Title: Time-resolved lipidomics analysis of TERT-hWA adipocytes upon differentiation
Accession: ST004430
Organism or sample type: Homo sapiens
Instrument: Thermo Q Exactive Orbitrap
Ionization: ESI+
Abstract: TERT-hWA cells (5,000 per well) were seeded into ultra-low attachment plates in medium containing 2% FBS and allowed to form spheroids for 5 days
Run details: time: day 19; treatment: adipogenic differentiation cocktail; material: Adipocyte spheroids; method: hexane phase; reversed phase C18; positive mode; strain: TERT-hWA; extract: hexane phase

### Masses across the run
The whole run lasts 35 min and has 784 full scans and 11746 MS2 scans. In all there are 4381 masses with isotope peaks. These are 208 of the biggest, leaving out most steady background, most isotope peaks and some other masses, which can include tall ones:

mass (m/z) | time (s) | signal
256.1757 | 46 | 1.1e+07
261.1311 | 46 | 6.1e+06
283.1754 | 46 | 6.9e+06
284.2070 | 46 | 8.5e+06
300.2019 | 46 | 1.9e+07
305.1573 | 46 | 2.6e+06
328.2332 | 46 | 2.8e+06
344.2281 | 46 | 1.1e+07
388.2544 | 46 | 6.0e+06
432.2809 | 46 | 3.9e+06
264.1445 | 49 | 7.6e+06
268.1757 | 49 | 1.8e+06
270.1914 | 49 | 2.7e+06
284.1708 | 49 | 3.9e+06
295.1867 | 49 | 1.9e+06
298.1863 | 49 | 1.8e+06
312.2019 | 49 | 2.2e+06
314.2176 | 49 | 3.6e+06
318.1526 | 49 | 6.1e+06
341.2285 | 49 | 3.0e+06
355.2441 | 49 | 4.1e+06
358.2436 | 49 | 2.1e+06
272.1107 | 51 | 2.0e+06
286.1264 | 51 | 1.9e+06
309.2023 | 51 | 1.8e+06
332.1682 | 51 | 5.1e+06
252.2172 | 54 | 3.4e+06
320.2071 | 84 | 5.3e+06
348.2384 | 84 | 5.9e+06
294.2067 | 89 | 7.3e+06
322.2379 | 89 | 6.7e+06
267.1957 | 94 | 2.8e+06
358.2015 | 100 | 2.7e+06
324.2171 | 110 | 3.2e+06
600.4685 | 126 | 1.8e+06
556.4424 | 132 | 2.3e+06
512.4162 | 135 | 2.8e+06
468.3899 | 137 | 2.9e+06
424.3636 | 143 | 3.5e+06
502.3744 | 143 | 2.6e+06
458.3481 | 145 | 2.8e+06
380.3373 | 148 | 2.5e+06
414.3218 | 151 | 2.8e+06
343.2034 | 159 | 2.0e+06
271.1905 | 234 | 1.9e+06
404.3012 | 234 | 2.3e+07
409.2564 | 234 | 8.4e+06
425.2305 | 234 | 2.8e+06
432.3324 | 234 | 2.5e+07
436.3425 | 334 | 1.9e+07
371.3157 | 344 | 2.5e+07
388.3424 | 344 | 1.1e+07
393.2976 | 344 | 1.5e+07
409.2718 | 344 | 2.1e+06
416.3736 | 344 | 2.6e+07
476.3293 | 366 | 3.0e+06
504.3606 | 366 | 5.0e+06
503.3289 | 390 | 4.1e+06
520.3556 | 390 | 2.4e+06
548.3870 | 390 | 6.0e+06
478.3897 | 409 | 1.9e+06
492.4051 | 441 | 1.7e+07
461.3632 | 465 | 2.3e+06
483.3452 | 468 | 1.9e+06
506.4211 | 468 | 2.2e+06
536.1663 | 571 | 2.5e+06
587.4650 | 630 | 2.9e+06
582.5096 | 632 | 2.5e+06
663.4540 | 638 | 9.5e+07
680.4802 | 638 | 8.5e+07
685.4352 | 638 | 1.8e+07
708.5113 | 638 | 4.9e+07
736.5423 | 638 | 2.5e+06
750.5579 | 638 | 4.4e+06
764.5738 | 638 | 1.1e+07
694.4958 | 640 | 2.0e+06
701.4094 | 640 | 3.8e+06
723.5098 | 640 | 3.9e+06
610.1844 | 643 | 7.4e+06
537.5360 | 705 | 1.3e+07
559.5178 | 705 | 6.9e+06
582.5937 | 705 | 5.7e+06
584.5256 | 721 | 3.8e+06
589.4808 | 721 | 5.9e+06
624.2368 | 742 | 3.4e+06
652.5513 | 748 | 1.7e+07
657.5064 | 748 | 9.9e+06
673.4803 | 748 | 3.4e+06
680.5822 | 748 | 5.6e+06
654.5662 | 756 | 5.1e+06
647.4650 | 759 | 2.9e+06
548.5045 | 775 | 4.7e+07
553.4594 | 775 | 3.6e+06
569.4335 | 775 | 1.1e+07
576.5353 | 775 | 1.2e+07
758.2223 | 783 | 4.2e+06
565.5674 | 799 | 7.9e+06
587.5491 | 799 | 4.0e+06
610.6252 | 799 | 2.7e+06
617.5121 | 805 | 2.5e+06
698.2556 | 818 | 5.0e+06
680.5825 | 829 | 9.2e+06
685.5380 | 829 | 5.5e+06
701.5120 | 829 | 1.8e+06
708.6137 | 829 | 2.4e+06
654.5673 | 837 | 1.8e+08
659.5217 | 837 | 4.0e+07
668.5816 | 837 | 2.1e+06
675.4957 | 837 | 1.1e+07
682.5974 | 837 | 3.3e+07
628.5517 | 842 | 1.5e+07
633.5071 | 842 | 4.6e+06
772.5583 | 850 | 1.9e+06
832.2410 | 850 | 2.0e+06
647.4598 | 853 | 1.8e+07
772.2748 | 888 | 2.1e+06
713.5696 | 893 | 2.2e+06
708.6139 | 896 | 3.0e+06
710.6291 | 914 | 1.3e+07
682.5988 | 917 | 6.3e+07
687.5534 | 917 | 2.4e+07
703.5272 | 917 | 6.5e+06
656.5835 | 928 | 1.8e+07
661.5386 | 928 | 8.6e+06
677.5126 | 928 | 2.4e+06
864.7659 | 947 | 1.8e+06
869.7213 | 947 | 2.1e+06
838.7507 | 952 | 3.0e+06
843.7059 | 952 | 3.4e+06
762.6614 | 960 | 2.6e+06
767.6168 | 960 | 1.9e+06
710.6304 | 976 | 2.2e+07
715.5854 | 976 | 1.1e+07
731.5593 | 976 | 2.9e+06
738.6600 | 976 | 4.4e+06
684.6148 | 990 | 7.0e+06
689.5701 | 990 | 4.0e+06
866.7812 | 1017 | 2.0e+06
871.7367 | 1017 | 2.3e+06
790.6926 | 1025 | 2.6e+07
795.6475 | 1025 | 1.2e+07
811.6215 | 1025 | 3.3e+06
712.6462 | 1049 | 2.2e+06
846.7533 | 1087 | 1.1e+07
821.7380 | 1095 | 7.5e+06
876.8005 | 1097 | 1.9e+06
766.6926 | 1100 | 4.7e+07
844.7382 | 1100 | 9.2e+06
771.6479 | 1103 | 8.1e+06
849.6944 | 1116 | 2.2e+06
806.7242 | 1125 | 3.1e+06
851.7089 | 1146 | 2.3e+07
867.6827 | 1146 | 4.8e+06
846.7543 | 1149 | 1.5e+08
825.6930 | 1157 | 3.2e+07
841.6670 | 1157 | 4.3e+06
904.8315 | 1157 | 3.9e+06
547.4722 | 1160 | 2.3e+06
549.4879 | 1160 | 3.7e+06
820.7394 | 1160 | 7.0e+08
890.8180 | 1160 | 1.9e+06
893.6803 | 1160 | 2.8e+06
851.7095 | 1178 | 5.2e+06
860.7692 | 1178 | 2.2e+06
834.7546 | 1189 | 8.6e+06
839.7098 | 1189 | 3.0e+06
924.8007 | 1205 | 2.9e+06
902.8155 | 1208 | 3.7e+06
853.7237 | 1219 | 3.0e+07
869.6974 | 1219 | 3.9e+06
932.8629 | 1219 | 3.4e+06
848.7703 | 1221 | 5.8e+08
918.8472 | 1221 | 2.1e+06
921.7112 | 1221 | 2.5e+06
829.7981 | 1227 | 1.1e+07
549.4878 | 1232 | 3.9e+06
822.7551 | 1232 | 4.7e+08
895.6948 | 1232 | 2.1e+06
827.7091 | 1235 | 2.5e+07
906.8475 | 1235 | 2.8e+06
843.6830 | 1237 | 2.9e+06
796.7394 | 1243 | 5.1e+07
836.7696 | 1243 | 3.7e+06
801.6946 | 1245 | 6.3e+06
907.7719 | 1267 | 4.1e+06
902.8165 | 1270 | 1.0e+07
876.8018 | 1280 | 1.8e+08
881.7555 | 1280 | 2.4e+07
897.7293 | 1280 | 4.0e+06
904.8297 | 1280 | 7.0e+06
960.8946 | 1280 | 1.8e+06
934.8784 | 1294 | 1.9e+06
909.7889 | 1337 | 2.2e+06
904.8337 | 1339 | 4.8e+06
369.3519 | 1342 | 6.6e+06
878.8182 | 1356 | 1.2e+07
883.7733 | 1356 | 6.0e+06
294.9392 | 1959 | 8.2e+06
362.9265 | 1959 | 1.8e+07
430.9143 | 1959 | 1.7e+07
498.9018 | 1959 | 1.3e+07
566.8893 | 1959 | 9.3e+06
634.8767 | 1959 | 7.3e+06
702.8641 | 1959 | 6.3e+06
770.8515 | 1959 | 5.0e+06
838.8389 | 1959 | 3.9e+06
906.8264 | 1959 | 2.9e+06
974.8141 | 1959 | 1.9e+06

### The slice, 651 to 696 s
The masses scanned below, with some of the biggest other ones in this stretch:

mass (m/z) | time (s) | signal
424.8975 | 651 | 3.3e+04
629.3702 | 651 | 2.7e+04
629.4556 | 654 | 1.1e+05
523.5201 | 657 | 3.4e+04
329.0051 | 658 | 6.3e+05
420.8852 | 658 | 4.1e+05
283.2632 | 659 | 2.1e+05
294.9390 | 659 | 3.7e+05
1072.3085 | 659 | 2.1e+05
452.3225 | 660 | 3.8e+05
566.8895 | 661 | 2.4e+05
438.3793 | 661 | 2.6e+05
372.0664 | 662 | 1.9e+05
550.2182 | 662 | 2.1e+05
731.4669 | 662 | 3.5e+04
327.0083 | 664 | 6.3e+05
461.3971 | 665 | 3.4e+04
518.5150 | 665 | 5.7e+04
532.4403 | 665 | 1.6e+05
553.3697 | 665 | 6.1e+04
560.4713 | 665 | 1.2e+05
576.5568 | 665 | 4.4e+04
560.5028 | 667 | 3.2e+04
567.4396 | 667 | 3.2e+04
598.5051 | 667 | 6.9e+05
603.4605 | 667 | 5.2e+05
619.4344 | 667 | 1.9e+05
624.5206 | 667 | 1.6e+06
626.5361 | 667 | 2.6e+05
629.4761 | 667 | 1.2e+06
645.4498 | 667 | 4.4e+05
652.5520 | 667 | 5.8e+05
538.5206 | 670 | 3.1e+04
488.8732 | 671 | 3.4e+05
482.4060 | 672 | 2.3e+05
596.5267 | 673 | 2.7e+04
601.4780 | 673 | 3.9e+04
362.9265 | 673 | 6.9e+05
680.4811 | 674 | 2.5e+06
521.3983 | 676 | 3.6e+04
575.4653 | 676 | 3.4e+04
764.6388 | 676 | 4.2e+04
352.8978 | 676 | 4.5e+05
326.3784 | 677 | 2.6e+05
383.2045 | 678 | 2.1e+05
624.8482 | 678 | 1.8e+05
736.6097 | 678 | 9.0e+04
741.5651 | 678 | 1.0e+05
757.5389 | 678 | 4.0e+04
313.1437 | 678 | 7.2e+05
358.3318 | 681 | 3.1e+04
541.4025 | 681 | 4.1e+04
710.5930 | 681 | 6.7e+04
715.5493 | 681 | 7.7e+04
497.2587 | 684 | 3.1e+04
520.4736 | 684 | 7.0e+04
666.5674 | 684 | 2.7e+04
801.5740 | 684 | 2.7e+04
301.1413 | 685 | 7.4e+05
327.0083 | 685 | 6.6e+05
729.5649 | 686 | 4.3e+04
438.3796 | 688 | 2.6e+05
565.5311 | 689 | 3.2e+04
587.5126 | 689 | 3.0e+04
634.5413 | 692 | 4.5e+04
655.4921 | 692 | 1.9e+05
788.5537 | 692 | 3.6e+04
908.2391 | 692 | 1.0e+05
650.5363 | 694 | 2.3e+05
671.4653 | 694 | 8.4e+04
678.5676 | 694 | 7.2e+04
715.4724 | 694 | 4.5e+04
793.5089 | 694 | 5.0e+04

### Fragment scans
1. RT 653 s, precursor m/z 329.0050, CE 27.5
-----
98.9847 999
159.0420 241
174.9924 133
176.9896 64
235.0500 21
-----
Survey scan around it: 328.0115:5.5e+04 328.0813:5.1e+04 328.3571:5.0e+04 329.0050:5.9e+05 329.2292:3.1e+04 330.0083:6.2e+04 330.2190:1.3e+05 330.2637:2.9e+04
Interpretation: Best ion formula, uncertain: C9H19Cl3O4P+. The selected precursor is its M+2 isotope peak.

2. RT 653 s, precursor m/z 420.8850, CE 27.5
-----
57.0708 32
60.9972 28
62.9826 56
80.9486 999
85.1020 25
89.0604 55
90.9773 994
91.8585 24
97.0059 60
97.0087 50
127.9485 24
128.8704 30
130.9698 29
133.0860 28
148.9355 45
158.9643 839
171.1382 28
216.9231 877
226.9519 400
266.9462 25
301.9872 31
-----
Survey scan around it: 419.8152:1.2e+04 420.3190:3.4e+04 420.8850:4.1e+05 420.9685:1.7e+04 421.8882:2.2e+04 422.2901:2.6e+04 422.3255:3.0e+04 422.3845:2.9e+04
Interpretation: Likely inorganic or metal-containing ion.

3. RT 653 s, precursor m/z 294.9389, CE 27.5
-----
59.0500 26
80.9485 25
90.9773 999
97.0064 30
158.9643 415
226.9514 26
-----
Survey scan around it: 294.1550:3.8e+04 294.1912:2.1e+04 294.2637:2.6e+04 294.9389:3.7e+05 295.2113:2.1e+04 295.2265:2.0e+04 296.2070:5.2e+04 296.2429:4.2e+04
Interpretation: Likely salt cluster ion.

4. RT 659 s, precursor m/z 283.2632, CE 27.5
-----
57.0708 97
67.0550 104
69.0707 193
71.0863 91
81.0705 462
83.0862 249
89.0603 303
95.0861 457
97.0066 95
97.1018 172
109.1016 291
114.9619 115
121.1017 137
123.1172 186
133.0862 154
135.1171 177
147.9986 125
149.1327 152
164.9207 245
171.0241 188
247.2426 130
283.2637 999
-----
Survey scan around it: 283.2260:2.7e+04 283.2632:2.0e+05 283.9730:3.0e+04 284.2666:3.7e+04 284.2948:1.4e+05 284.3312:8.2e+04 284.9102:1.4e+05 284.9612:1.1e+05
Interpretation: Likely formula C18H34O2 ([M+H]+, ion C18H35O2+).
Annotated peaks: 283.2637 = C18H35O2+ (precursor); 247.2426 = C18H31+; 149.1327 = C11H17+; 135.1171 = C10H15+; 123.1172 = C9H15+; 121.1017 = C9H13+; 109.1016 = C8H13+; 97.1018 = C7H13+; 95.0861 = C7H11+; 83.0862 = C6H11+; 81.0705 = C6H9+; 71.0863 = C5H11+; 69.0707 = C5H9+; 67.0550 = C5H7+; 57.0708 = C4H9+

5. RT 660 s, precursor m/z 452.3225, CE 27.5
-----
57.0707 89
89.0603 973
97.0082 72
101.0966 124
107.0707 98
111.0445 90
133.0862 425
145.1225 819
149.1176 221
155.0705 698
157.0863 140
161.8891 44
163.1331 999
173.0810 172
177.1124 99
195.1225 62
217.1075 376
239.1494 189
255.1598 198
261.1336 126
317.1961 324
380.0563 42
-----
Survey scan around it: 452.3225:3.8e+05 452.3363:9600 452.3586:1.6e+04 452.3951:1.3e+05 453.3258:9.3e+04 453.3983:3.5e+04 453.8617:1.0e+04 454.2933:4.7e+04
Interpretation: Likely Bis[2-(2-butoxyethoxy)ethyl] hexandioate, CCCCOCCOCCOC(=O)CCCCC(=O)OCCOCCOCCCC (C22H42O8, [M+NH4]+).
Ranked candidates for C22H42O8 [M+NH4]+: Bis[2-(2-butoxyethoxy)ethyl] hexandioate, CCCCOCCOCCOC(=O)CCCCC(=O)OCCOCCOCCCC: 0.72; none of these: 0.28
Annotated peaks: 239.1494 = C10H23O6+; 217.1075 = C10H17O5+; 195.1225 = C8H19O5+; 177.1124 = C8H17O4+; 173.0810 = C8H13O4+; 163.1331 = C8H19O3+ (*OCCOCCOCCCC); 157.0863 = C8H13O3+; 155.0705 = C8H11O3+; 149.1176 = C7H17O3+; 145.1225 = C8H17O2+ (*CCOCCOCCCC); 133.0862 = C6H13O3+; 111.0445 = C6H7O2+; 107.0707 = C4H11O3+; 101.0966 = C6H13O+ (*CCOCCCC); 89.0603 = C4H9O2+; 57.0707 = C4H9+ (*CCCC)

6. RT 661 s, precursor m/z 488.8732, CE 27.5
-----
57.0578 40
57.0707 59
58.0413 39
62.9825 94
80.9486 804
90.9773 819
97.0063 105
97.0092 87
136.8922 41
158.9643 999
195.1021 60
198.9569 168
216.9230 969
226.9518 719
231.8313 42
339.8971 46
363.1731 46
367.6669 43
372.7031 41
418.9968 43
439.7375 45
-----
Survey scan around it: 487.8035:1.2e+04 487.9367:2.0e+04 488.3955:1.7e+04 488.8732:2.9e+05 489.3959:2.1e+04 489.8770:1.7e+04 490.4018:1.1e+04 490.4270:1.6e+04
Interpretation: Likely inorganic or metal-containing ion.

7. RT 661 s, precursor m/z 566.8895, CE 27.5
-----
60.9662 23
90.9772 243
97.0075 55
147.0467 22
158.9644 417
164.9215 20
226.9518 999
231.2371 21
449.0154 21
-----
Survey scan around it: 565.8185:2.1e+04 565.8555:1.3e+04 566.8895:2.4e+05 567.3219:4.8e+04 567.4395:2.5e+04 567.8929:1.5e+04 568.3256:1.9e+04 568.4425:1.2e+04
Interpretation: Likely salt cluster ion.

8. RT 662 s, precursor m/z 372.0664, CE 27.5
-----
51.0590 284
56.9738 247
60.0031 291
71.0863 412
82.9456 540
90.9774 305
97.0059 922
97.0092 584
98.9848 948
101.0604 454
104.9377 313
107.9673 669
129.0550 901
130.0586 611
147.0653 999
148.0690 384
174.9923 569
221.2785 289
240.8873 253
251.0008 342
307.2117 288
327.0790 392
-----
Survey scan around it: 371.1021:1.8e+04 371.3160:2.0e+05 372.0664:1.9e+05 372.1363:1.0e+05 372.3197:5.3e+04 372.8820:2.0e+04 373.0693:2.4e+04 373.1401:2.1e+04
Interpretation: Low-mass fragments fit 129.0550 C6H9O3+, 101.0604 C5H9O2+, 71.0863 C5H11+. Tentative formulas, best first: C15H19NO6PS+ 0.11.

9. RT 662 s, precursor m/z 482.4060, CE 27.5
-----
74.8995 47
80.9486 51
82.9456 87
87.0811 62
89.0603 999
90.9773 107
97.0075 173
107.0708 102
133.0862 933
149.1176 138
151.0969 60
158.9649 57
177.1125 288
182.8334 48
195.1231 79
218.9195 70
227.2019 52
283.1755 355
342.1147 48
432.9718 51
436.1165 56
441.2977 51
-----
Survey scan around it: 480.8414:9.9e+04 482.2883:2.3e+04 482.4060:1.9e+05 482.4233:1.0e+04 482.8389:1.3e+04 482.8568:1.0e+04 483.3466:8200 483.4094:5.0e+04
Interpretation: Likely formula C25H52O7 ([M+NH4]+, ion C25H56NO7+).
Ranked candidates for C25H52O7 [M+NH4]+: CCCCCCCCCCCCCOCCOCCOCCOCCOCCOCCO: 0.27; CCCCCCCCCCCC(C)OCCOCCOCCOCCOCCOCCO (in silico): 0.08; none of these: 0.65
Annotated peaks: 283.1755 = C12H27O7+; 227.2019 = C14H27O2+; 195.1231 = C8H19O5+; 151.0969 = C6H15O4+; 149.1176 = C7H17O3+; 107.0708 = C4H11O3+; 87.0811 = C5H11O+

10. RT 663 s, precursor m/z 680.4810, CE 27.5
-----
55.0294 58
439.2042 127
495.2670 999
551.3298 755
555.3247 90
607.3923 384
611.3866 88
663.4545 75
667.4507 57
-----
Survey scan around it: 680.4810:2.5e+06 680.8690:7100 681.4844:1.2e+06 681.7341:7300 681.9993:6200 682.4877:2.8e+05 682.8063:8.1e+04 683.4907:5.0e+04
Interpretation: Tentatively Tris(2,4-di-tert-butylphenyl)phosphate, CC(C)(C)c1ccc(OP(=O)(Oc2ccc(C(C)(C)C)cc2C(C)(C)C)Oc2ccc(C(C)(C)C)cc2C(C)(C)C)c(C(C)(C)C)c1 (C42H63O4P, [M+NH4]+). Likely class: Organic phosphoric acids and derivatives.
Ranked candidates for C42H63O4P [M+NH4]+: Tris(2,4-di-tert-butylphenyl)phosphate, CC(C)(C)c1ccc(OP(=O)(Oc2ccc(C(C)(C)C)cc2C(C)(C)C)Oc2ccc(C(C)(C)C)cc2C(C)(C)C)c(C(C)(C)C)c1: 0.64; none of these: 0.36
Annotated peaks: 663.4545 = C42H64O4P+; 607.3923 = C38H56O4P+; 551.3298 = C34H48O4P+; 495.2670 = C30H40O4P+; 439.2042 = C26H32O4P+

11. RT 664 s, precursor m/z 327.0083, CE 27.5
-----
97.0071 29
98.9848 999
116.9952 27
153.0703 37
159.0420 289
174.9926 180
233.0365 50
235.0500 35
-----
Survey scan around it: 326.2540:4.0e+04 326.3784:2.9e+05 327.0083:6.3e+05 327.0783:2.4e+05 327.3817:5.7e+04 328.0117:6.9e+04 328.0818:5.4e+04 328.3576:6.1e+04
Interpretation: Best ion formula, uncertain: C9H19Cl3O4P+.

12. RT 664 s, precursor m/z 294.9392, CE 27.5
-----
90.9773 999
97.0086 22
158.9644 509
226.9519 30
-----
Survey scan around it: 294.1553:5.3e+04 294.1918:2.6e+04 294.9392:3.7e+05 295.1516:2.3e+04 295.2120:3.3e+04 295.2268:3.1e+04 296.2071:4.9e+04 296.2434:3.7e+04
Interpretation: Likely salt cluster ion.

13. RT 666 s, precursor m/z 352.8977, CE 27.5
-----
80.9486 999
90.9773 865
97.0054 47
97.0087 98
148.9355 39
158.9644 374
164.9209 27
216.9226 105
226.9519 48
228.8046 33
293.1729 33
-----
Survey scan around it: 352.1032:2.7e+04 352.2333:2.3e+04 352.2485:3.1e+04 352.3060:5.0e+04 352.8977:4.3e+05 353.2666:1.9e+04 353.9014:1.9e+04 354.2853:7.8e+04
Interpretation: Likely inorganic or metal-containing ion.

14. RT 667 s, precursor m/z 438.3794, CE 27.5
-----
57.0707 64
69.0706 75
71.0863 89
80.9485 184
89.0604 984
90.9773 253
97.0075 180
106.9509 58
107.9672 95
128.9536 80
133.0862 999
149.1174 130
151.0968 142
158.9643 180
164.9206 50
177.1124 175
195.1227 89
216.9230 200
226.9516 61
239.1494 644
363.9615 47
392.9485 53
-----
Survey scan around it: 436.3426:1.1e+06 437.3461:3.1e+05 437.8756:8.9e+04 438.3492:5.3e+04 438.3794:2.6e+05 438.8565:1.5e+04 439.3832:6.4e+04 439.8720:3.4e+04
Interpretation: Likely formula C23H48O6 ([M+NH4]+, ion C23H52NO6+).
Annotated peaks: 239.1494 = C10H23O6+; 195.1227 = C8H19O5+; 151.0968 = C6H15O4+; 149.1174 = C7H17O3+; 71.0863 = C5H11+; 69.0706 = C5H9+; 57.0707 = C4H9+

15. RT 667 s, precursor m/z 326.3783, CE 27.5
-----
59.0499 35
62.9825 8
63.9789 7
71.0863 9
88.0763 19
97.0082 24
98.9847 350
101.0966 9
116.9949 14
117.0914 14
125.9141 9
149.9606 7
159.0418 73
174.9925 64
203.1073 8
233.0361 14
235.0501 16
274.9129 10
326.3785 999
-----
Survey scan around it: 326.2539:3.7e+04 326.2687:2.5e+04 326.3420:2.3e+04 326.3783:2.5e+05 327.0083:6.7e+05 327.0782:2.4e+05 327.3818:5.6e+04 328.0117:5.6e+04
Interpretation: Best ion formula, uncertain: C22H48N+. The call may need more than this one scan.

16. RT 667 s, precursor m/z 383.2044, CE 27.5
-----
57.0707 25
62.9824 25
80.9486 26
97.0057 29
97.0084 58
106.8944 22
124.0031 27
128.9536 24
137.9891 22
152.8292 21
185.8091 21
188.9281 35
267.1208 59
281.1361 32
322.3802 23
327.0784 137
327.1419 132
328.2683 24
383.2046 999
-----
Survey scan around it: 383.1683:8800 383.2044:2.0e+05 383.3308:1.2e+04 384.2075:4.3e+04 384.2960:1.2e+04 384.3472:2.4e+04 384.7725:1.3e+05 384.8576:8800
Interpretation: Best ion formula, uncertain: C18H32NaO7+.

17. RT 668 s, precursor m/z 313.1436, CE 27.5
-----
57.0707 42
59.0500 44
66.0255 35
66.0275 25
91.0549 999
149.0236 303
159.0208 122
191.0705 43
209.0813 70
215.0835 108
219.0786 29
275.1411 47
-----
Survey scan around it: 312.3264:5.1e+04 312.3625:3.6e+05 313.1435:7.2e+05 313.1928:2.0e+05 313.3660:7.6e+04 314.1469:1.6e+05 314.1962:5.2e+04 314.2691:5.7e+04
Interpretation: Likely Benzyl butyl phthalate, CCCCOC(=O)c1ccccc1C(=O)OCc1ccccc1 or a close isomer (C19H20O4, [M+H]+). Likely class: Benzene and substituted derivatives.
Annotated peaks: 209.0813 = C11H13O4+; 191.0705 = C11H11O3+; 149.0236 = C8H5O3+; 91.0549 = C7H7+; 59.0500 = C3H7O+; 57.0707 = C4H9+

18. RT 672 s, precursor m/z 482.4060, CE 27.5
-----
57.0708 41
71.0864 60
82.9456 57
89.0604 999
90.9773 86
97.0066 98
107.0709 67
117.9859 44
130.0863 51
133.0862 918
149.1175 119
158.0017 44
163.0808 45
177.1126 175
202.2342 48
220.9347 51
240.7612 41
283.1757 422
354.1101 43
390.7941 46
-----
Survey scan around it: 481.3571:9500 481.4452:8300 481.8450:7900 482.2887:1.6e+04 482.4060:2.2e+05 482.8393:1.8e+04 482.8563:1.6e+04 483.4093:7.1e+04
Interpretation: Likely formula C25H52O7 ([M+NH4]+, ion C25H56NO7+).
Ranked candidates for C25H52O7 [M+NH4]+: CCCCCCCCCCCCCOCCOCCOCCOCCOCCOCCO: 0.27; CCCCCCCCCCCC(C)OCCOCCOCCOCCOCCOCCO (in silico): 0.08; none of these: 0.65
Annotated peaks: 283.1757 = C12H27O7+; 149.1175 = C7H17O3+; 107.0709 = C4H11O3+; 71.0864 = C5H11+; 57.0708 = C4H9+

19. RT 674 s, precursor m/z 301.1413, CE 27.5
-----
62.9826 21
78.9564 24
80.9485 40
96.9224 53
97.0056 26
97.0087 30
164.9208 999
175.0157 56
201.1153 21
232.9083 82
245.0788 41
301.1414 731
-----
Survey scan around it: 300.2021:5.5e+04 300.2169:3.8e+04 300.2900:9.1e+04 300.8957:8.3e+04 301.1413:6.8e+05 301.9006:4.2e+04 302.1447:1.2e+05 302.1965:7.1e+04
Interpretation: The ion is C16H22NaO4+. Another ion of the same compound would help confirm this. Much of the strong signal is not assigned to this ion.

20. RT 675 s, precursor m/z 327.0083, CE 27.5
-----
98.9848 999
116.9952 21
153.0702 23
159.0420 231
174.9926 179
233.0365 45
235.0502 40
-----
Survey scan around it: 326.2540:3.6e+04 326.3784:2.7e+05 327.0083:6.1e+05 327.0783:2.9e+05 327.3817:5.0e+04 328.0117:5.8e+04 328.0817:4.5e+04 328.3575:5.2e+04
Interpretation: Best ion formula, uncertain: C9H19Cl3O4P+.

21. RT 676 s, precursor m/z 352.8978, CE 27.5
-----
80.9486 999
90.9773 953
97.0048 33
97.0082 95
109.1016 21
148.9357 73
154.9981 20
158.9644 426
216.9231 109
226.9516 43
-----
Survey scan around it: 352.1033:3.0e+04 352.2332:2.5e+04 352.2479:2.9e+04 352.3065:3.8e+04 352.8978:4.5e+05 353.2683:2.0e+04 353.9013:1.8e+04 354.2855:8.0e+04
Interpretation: Likely inorganic or metal-containing ion.

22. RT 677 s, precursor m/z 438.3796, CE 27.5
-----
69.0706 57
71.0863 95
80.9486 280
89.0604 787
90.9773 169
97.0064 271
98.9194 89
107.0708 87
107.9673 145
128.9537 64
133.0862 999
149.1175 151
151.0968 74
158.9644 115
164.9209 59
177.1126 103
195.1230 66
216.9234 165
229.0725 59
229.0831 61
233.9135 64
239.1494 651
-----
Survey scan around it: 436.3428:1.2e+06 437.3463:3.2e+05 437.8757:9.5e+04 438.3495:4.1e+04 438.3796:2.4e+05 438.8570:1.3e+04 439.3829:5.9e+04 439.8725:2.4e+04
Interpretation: Likely formula C23H48O6 ([M+NH4]+, ion C23H52NO6+).
Annotated peaks: 239.1494 = C10H23O6+; 195.1230 = C8H19O5+; 151.0968 = C6H15O4+; 149.1175 = C7H17O3+; 107.0708 = C4H11O3+; 71.0863 = C5H11+; 69.0706 = C5H9+

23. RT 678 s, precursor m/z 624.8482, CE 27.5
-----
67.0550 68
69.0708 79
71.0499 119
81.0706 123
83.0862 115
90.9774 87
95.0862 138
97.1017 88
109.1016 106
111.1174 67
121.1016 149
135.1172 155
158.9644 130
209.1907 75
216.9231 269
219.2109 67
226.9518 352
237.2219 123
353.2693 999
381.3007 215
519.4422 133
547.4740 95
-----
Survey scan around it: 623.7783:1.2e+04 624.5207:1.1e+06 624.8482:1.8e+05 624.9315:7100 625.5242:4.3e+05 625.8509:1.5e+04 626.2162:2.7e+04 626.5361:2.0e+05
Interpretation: Likely inorganic or metal-containing ion. This scan alone may not settle the call. The spectrum may be mixed.

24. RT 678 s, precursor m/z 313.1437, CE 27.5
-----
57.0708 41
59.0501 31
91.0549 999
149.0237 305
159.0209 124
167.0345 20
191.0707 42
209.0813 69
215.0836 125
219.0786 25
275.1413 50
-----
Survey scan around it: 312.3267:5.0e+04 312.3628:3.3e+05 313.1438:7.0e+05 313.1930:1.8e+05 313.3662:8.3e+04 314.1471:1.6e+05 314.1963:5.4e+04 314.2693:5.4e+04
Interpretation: Likely Benzyl butyl phthalate, CCCCOC(=O)c1ccccc1C(=O)OCc1ccccc1 or a close isomer (C19H20O4, [M+H]+). Likely class: Benzene and substituted derivatives.
Annotated peaks: 209.0813 = C11H13O4+; 191.0707 = C11H11O3+; 149.0237 = C8H5O3+; 91.0549 = C7H7+; 57.0708 = C4H9+

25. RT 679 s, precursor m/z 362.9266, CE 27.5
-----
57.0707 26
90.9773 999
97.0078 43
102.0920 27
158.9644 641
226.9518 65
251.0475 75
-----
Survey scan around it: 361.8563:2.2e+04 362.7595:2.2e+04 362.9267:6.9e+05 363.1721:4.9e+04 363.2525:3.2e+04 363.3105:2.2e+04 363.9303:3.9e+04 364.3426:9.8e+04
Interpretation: Likely salt cluster ion.

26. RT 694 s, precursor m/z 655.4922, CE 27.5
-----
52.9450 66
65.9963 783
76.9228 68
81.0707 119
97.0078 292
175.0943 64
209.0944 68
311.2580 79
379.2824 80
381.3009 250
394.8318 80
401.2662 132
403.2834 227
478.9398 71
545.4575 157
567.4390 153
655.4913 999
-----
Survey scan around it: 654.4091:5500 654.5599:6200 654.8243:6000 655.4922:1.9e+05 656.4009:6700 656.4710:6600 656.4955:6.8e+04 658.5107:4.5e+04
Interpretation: Best ion formula, uncertain: C39H68NaO6+. Another ion of the same compound would help confirm this.

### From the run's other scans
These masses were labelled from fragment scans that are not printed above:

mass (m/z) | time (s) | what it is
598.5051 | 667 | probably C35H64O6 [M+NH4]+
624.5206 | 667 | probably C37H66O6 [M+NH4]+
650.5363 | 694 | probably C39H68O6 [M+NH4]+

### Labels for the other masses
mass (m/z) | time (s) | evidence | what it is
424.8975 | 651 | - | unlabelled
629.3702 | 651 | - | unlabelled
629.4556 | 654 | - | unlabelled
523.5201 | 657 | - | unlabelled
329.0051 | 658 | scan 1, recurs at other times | perhaps an isotope peak of C9H19Cl3O4P+ (perhaps background, or a peak's tail)
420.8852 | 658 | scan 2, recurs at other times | probably an inorganic or metal-containing ion (perhaps background, or a peak's tail)
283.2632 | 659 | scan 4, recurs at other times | probably C18H34O2 [M+H]+ (perhaps background, or a peak's tail)
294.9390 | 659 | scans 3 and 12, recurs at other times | probably a salt cluster ion (perhaps background, or a peak's tail)
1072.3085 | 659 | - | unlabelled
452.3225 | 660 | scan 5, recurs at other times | likely Bis[2-(2-butoxyethoxy)ethyl] hexandioate, C22H42O8 [M+NH4]+, usually a lab contaminant (perhaps background, or a peak's tail)
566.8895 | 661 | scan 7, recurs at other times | probably a salt cluster ion (perhaps background, or a peak's tail)
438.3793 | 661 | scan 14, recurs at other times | probably C23H48O6 [M+NH4]+ (perhaps background, or a peak's tail)
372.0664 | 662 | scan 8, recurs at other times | unlabelled (perhaps background, or a peak's tail)
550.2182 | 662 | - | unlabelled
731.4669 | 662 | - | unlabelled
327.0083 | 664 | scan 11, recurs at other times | tentatively C9H19Cl3O4P+ (perhaps background, or a peak's tail)
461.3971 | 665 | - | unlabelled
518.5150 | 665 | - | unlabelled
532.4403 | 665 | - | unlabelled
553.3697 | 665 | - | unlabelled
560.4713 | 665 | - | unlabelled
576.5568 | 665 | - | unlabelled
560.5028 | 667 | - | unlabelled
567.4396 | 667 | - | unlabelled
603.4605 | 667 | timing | probably [M+Na]+ of the molecule that gives 598.5051 (C35H64O6)
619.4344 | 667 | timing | probably [M+K]+ of the molecule that gives 598.5051 (C35H64O6)
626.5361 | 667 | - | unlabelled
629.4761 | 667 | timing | probably [M+Na]+ of the molecule that gives 624.5206 (C37H66O6)
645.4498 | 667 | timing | probably [M+K]+ of the molecule that gives 624.5206 (C37H66O6)
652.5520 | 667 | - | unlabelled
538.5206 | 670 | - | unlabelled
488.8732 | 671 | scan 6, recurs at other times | probably an inorganic or metal-containing ion (perhaps background, or a peak's tail)
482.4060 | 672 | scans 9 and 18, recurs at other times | probably C25H52O7 [M+NH4]+ (perhaps background, or a peak's tail)
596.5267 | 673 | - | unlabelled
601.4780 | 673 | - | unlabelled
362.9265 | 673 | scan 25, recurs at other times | probably a salt cluster ion (perhaps background, or a peak's tail)
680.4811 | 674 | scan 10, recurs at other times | tentatively Tris(2,4-di-tert-butylphenyl)phosphate, C42H63O4P [M+NH4]+, usually a lab contaminant (perhaps background, or a peak's tail)
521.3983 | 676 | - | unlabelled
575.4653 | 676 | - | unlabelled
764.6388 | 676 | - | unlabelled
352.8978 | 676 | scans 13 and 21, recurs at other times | probably an inorganic or metal-containing ion (perhaps background, or a peak's tail)
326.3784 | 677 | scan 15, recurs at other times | tentatively C22H48N+ (perhaps background, or a peak's tail)
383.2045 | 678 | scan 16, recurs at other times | tentatively C18H32NaO7+ (perhaps background, or a peak's tail)
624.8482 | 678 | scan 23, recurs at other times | probably an inorganic or metal-containing ion (perhaps background, or a peak's tail)
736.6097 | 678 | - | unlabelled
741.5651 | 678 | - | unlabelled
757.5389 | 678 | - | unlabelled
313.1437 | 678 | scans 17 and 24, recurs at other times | likely Benzyl butyl phthalate or an isomer, C19H20O4 [M+H]+, usually a lab contaminant (perhaps background, or a peak's tail)
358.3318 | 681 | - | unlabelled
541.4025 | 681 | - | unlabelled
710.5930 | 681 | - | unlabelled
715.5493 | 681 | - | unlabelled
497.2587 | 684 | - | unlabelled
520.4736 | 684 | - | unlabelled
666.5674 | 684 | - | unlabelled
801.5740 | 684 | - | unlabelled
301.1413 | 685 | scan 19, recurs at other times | probably C16H22NaO4+ (the spectrum may be mixed) (perhaps background, or a peak's tail)
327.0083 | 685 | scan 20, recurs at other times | tentatively C9H19Cl3O4P+ (perhaps background, or a peak's tail)
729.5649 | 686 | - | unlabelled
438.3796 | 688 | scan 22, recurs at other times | probably C23H48O6 [M+NH4]+ (perhaps background, or a peak's tail)
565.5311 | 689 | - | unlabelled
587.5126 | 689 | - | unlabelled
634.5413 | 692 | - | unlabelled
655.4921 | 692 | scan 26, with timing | probably [M+Na]+ of the molecule that gives 650.5363 (C39H68O6)
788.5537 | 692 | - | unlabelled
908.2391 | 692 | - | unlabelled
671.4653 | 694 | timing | probably [M+K]+ of the molecule that gives 650.5363 (C39H68O6)
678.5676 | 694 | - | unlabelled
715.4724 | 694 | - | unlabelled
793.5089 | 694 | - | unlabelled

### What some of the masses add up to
- At 667 s, 3 masses probably come from one molecule, C37H66O6: 624.5206 [M+NH4]+, 629.4761 [M+Na]+ and 645.4498 [M+K]+.
- At 667 s, 3 masses probably come from one molecule, C35H64O6: 598.5051 [M+NH4]+, 603.4605 [M+Na]+ and 619.4344 [M+K]+.
- At 694 s, 3 masses probably come from one molecule, C39H68O6: 650.5363 [M+NH4]+, 655.4921 [M+Na]+ and 671.4653 [M+K]+.